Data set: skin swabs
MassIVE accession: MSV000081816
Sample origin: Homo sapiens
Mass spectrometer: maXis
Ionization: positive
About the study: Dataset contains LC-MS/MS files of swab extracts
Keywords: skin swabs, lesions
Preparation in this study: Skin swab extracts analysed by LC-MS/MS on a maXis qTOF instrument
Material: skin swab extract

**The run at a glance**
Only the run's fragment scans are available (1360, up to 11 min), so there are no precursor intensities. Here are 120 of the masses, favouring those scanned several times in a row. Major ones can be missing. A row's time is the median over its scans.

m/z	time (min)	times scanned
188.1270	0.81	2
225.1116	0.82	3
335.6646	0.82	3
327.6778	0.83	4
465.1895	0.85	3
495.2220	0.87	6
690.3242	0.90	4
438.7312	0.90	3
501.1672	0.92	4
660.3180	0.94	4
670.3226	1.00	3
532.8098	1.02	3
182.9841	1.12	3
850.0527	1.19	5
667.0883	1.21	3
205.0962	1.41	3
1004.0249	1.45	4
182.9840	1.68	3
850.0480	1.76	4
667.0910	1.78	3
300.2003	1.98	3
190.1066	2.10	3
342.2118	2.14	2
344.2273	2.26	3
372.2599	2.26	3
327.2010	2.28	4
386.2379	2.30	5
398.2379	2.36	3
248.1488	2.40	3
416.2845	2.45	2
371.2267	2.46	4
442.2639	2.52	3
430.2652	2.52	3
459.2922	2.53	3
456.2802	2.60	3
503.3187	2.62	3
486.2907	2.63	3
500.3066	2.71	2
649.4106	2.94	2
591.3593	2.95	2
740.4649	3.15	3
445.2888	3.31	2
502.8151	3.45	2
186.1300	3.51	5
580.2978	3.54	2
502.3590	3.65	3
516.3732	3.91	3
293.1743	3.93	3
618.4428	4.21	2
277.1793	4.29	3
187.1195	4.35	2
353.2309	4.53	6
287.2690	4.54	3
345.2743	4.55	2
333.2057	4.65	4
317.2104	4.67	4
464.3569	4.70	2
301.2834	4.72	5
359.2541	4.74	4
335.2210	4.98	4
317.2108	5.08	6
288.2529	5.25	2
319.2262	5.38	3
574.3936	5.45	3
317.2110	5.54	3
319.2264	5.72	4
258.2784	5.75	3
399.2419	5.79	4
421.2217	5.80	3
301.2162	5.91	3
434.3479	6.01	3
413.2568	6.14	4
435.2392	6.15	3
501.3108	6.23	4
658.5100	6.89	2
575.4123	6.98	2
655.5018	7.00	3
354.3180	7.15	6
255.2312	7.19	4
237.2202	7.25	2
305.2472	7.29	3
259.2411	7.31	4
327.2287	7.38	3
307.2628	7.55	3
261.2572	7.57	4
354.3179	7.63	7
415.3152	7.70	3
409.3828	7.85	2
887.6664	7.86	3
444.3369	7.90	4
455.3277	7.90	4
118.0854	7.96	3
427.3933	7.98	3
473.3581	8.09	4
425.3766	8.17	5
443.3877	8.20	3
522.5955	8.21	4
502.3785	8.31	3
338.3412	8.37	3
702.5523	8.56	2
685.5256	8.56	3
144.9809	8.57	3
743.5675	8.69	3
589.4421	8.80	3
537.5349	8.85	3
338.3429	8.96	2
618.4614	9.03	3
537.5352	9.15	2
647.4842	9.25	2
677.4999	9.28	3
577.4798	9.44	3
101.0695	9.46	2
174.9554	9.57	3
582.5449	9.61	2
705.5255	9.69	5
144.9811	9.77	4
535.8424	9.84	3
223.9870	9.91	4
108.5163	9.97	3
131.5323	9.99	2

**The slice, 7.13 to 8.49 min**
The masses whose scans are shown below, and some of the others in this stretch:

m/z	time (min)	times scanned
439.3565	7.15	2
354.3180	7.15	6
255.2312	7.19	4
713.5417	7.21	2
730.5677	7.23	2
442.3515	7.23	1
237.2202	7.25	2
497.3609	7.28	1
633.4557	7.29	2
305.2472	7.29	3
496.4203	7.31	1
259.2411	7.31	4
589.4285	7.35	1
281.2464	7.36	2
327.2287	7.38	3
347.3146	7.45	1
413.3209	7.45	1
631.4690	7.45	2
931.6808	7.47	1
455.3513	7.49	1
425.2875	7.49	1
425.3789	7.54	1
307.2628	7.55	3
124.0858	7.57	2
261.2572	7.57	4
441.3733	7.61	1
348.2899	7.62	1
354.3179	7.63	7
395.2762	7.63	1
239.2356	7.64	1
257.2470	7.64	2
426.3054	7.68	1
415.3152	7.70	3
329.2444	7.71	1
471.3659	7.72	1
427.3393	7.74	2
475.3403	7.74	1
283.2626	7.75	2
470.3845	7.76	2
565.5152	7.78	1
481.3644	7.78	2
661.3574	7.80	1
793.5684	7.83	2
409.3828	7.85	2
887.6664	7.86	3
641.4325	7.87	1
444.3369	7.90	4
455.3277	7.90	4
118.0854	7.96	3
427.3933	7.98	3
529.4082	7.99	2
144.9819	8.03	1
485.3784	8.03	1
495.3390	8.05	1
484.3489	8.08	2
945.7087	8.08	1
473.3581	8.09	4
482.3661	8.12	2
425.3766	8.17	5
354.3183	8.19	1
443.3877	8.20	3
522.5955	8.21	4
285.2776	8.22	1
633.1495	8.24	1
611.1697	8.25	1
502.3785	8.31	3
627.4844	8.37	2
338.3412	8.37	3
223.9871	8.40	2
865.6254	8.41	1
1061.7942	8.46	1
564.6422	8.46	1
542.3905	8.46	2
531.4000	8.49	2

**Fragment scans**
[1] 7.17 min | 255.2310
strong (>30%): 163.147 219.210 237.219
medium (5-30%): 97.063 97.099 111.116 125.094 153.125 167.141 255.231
Ion formula C16H31O2+; adduct and structure open.
Peaks: m/z 97.099 C7H13+; m/z 111.116 C8H15+; m/z 167.141 C11H19O+ (C5H12O lost); m/z 219.210 C16H27+ (2 H2O lost); m/z 237.219 C16H29O+ (H2O lost); m/z 255.231 C16H31O2+ (precursor)

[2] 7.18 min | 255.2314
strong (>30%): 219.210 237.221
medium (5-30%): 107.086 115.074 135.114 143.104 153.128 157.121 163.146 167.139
Ion formula C16H31O2+; adduct and structure open.
Peaks: m/z 107.086 C8H11+; m/z 115.074 C6H11O2+; m/z 153.128 C10H17O+; m/z 157.121 C9H17O2+ (C7H14 lost); m/z 219.210 C16H27+ (2 H2O lost); m/z 237.221 C16H29O+ (H2O lost)

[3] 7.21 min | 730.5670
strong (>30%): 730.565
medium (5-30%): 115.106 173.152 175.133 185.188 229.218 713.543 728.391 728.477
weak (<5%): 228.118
Ion formula probably C37H80NO12+. Another ion of the same compound would help confirm this.

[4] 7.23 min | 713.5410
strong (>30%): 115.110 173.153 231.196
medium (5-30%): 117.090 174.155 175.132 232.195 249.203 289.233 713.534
Likely formula C37H76O12 ([M+H]+, ion C37H77O12+). Likely class: Organooxygen compounds.
Peaks: m/z 115.110 C7H15O+; m/z 117.090 C6H13O2+; m/z 173.153 C10H21O2+; m/z 175.132 C9H19O3+; m/z 231.196 C13H27O3+; m/z 249.203 C13H29O4+; m/z 713.534 C37H77O12+ (precursor)
Structure candidates for C37H76O12 [M+H]+, most likely first: 0.22 CCCCOCC(C)OCC(C)OCC(C)OCC(C)OCC(C)OCC(C)OCC(C)OCC(C)OCC(C)OCC(C)OCC(C)O; 0.15 CCCCOC(C)COC(C)COC(C)COC(C)COC(C)COC(C)COC(C)COC(C)COC(C)COC(C)COC(C)CO; 0.03 CCCCOCCCOCCCOCCCOCCCOCCCOCCCOCCCOCCCOCCCOCCCOCCCO; 0.60 none of these

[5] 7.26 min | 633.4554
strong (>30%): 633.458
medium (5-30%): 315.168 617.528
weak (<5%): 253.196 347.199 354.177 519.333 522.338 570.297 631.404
Ion formula probably C32H66NaO10+. Another ion of the same compound would help confirm this.

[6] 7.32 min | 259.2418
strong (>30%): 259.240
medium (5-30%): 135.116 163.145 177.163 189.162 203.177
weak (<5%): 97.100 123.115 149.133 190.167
Ion formula C19H31+; adduct and structure open.
Peaks: m/z 97.100 C7H13+; m/z 123.115 C9H15+; m/z 135.116 C10H15+; m/z 149.133 C11H17+; m/z 177.163 C13H21+ (C6H10 lost); m/z 189.162 C14H21+ (C5H10 lost); m/z 203.177 C15H23+ (C4H8 lost); m/z 259.240 C19H31+ (precursor)

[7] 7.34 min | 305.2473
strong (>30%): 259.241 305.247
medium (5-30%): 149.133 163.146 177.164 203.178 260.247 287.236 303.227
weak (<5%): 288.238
Ion formula C20H33O2+; adduct and structure open.
Peaks: m/z 149.133 C11H17+; m/z 163.146 C12H19+; m/z 177.164 C13H21+; m/z 203.178 C15H23+; m/z 259.241 C19H31+ (CH2O2 lost); m/z 287.236 C20H31O+ (H2O lost); m/z 305.247 C20H33O2+ (precursor)

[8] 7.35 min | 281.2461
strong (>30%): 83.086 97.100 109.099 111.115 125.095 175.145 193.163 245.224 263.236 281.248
Ion formula C18H33O2+; adduct and structure open.
Peaks: m/z 83.086 C6H11+; m/z 97.100 C7H13+; m/z 109.099 C8H13+; m/z 125.095 C8H13O+; m/z 245.224 C18H29+ (2 H2O lost); m/z 263.236 C18H31O+ (H2O lost); m/z 281.248 C18H33O2+ (precursor)

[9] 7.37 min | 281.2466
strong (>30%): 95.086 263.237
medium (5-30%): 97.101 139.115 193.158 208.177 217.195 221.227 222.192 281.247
Ion formula C18H33O2+; adduct and structure open.
Peaks: m/z 95.086 C7H11+; m/z 97.101 C7H13+; m/z 193.158 C13H21O+ (C5H12O lost); m/z 217.195 C16H25+; m/z 221.227 C16H29+ (C2H4O2 lost); m/z 263.237 C18H31O+ (H2O lost); m/z 281.247 C18H33O2+ (precursor)

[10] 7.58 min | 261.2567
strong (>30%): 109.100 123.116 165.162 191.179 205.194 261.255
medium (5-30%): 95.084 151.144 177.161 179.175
Ion formula C19H33+; adduct and structure open.
Peaks: m/z 95.084 C7H11+; m/z 109.100 C8H13+; m/z 123.116 C9H15+; m/z 165.162 C12H21+ (C7H12 lost); m/z 191.179 C14H23+ (C5H10 lost); m/z 205.194 C15H25+ (C4H8 lost); m/z 261.255 C19H33+ (precursor)

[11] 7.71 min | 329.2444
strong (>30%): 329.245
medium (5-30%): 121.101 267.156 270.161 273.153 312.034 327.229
Ion formula C20H34NaO2+; adduct and structure open. Another ion of the same compound would help confirm this.

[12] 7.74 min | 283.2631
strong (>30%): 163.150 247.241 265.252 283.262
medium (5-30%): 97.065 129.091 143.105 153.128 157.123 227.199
Ion formula C18H35O2+; adduct and structure open. Likely class: Fatty Acyls.
Peaks: m/z 97.065 C6H9O+; m/z 129.091 C7H13O2+; m/z 143.105 C8H15O2+; m/z 153.128 C10H17O+; m/z 157.123 C9H17O2+; m/z 227.199 C14H27O2+ (C4H8 lost); m/z 247.241 C18H31+ (2 H2O lost); m/z 265.252 C18H33O+ (H2O lost); m/z 283.262 C18H35O2+ (precursor)

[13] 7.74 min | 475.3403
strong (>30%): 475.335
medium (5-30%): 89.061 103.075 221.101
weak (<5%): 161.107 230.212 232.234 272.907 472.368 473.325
Ion formula C27H48NaO5+; adduct and structure open. Another ion of the same compound would help confirm this.

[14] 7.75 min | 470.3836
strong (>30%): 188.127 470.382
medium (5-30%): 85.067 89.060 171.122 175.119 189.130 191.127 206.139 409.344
Ion formula probably C27H52NO5+.
Peaks: m/z 188.127 C9H18NO3+; m/z 191.127 C9H19O4+; m/z 206.139 C9H20NO4+; m/z 470.382 C27H52NO5+ (precursor)

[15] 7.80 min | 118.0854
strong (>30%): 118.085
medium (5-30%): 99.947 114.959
Ion formula probably C5H12NO2+. A better scan would help confirm this.

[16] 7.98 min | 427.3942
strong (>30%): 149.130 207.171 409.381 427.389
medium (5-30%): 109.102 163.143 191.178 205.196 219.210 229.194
Ion formula C30H51O+; adduct and structure open. Likely class: Prenol lipids.
Peaks: m/z 109.102 C8H13+; m/z 191.178 C14H23+; m/z 205.196 C15H25+; m/z 219.210 C16H27+; m/z 229.194 C17H25+; m/z 409.381 C30H49+ (H2O lost); m/z 427.389 C30H51O+ (precursor)

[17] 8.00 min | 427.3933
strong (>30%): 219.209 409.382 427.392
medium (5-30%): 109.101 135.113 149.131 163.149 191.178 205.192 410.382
Likely formula C30H50O ([M+H]+, ion C30H51O+). Likely class: Prenol lipids.
Peaks: m/z 109.101 C8H13+; m/z 149.131 C11H17+; m/z 163.149 C12H19+; m/z 191.178 C14H23+; m/z 219.209 C16H27+; m/z 409.382 C30H49+ (H2O lost); m/z 427.392 C30H51O+ (precursor)

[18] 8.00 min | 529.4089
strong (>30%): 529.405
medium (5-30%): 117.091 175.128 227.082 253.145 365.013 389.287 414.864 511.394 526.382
Ion formula probably C28H58NaO7+. Another ion of the same compound would help confirm this.

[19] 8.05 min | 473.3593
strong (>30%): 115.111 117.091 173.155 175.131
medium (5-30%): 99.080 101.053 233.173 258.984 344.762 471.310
Ion formula probably C30H49O4+. A better scan would help confirm this.
Peaks: m/z 99.080 C6H11O+; m/z 115.111 C7H15O+; m/z 117.091 C6H13O2+; m/z 173.155 C10H21O2+; m/z 175.131 C9H19O3+; m/z 233.173 C12H25O4+

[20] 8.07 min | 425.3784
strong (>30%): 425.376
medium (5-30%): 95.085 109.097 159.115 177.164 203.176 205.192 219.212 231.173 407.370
Ion formula C30H49O+; adduct and structure open.
Peaks: m/z 95.085 C7H11+; m/z 177.164 C13H21+; m/z 219.212 C16H27+; m/z 231.173 C16H23O+; m/z 407.370 C30H47+ (H2O lost); m/z 425.376 C30H49O+ (precursor)
Structure candidates for C30H50O2 [M+H-H2O]+, most likely first: 0.24 Betulin, C=C(C)C1CCC2(CO)CCC3(C)C(CCC4C5(C)CCC(O)C(C)(C)C5CCC43C)C12; 0.76 none of these

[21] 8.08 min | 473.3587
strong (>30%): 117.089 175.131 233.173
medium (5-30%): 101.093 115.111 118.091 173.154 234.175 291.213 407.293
Ion formula probably C30H49O4+. A better scan would help confirm this.
Peaks: m/z 115.111 C7H15O+; m/z 117.089 C6H13O2+; m/z 173.154 C10H21O2+; m/z 175.131 C9H19O3+; m/z 233.173 C12H25O4+; m/z 407.293 C28H39O2+

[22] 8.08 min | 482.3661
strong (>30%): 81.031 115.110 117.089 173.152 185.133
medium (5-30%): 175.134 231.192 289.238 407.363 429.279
Formula: undetermined. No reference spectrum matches.

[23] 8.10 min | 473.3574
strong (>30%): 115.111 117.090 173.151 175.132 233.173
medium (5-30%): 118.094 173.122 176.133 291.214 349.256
Ion formula probably C30H49O4+. A better scan would help confirm this.
Peaks: m/z 115.111 C7H15O+; m/z 117.090 C6H13O2+; m/z 173.151 C10H21O2+; m/z 175.132 C9H19O3+; m/z 233.173 C12H25O4+

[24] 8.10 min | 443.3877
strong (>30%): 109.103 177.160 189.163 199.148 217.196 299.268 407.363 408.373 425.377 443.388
Ion formula C30H51O2+; adduct and structure open. Much of the strong signal is not assigned to this ion.

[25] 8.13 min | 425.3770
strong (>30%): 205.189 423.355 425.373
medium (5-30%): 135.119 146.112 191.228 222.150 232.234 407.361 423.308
Ion formula probably C30H49O+. A better scan would help confirm this. Much of the strong signal is not assigned to this ion.

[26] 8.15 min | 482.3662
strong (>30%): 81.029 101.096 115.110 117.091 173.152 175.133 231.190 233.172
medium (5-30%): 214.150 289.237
Formula: undetermined. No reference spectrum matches.

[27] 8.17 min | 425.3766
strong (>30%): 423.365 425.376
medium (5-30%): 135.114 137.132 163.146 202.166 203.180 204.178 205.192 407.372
Ion formula probably C30H49O+.

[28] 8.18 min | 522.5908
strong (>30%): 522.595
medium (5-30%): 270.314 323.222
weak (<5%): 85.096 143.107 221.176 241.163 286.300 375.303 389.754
Ion formula probably C36H76N+. A better scan would help confirm this.

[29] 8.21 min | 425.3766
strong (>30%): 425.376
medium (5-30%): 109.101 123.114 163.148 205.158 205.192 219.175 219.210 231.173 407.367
Likely formula C30H48O ([M+H]+, ion C30H49O+).
Peaks: m/z 109.101 C8H13+; m/z 163.148 C12H19+; m/z 205.158 C14H21O+; m/z 219.175 C15H23O+; m/z 219.210 C16H27+; m/z 231.173 C16H23O+; m/z 407.367 C30H47+ (H2O lost); m/z 425.376 C30H49O+ (precursor)

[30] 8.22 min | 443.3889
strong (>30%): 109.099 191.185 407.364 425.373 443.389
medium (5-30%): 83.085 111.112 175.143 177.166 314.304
Ion formula probably C30H51O2+. Much of the strong signal is not assigned to this ion.

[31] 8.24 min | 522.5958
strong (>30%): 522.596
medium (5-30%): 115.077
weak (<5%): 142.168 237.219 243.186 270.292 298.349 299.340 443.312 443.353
Ion formula probably C36H76N+. A better scan would help confirm this.

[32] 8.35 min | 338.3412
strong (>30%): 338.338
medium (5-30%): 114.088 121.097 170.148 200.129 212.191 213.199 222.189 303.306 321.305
Ion formula C22H44NO+; adduct and structure open. A better scan would help confirm this.

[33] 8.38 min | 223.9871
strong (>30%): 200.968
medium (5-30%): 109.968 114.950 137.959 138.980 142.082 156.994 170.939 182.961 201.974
Likely inorganic or metal-containing ion. A better scan would help confirm this.

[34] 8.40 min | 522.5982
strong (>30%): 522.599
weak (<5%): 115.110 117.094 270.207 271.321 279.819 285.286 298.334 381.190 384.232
Ion formula probably C36H76N+. A better scan would help confirm this.

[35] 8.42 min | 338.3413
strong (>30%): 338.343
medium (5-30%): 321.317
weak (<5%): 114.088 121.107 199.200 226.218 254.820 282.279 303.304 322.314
Ion formula probably C22H44NO+.
Peaks: m/z 226.218 C14H28NO+; m/z 282.279 C18H36NO+ (C4H8 lost); m/z 303.304 C22H39+ (H2O + NH3 lost); m/z 321.317 C22H41O+ (NH3 lost); m/z 338.343 C22H44NO+ (precursor)

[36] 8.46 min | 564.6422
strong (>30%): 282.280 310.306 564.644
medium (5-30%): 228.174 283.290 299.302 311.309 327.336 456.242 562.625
Ion formula probably C39H82N+. A better scan would help confirm this. Much of the strong signal is not assigned to this ion.

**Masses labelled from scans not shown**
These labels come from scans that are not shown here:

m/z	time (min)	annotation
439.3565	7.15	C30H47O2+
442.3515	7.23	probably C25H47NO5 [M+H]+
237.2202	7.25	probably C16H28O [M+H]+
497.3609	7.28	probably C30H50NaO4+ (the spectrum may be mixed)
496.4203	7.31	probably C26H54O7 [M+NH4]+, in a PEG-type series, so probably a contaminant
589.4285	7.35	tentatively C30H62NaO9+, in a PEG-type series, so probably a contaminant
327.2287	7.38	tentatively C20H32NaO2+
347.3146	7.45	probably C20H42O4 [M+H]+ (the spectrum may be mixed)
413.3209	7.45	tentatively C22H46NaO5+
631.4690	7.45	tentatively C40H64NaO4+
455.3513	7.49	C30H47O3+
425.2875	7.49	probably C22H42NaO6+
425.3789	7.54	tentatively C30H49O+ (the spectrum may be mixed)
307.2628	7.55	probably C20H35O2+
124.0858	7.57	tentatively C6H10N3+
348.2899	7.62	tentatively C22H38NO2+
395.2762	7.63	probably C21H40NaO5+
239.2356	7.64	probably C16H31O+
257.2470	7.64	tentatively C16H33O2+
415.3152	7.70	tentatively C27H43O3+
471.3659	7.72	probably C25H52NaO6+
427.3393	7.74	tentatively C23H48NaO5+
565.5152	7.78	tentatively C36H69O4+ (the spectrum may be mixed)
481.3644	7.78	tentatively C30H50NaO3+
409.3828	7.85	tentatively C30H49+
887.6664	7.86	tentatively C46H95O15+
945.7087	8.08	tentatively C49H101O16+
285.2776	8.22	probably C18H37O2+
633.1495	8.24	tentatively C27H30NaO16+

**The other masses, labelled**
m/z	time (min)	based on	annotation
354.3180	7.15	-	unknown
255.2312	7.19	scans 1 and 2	C16H31O2+
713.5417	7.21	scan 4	probably C37H76O12 [M+H]+
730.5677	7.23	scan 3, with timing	probably [M+NH4]+ of the molecule that gives 713.5417 (C37H76O12)
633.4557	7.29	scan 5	tentatively C32H66NaO10+, in a PEG-type series, so probably a contaminant
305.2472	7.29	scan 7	C20H33O2+
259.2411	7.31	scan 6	C19H31+
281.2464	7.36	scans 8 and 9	C18H33O2+
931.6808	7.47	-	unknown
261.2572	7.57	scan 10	C19H33+
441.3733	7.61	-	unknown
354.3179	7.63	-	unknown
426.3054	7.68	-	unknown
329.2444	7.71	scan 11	probably C20H34NaO2+
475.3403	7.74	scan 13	probably C27H48NaO5+
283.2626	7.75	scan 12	C18H35O2+
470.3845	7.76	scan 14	tentatively C27H52NO5+
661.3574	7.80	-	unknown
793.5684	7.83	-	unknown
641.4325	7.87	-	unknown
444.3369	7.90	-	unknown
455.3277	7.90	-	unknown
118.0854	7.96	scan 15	tentatively C5H12NO2+
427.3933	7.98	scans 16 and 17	probably C30H50O [M+H]+
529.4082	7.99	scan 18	tentatively C28H58NaO7+
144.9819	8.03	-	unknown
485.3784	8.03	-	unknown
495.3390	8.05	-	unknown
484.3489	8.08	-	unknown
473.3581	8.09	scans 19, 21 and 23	tentatively C30H49O4+
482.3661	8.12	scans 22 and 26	unknown
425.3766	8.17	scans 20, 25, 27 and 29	probably C30H48O [M+H]+
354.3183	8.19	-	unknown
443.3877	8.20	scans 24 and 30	probably C30H51O2+ (the spectrum may be mixed)
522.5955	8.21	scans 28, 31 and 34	tentatively C36H76N+
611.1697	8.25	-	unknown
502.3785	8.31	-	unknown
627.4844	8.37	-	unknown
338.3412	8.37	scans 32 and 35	probably C22H44NO+
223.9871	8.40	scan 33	probably an inorganic or metal-containing ion
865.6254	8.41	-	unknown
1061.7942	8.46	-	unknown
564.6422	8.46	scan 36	tentatively C39H82N+ (the spectrum may be mixed)
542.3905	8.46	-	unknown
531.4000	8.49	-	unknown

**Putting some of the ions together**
- At 7.21 min, 2 masses probably come from one molecule, C37H76O12: 713.5417 [M+H]+ and 730.5677 [M+NH4]+.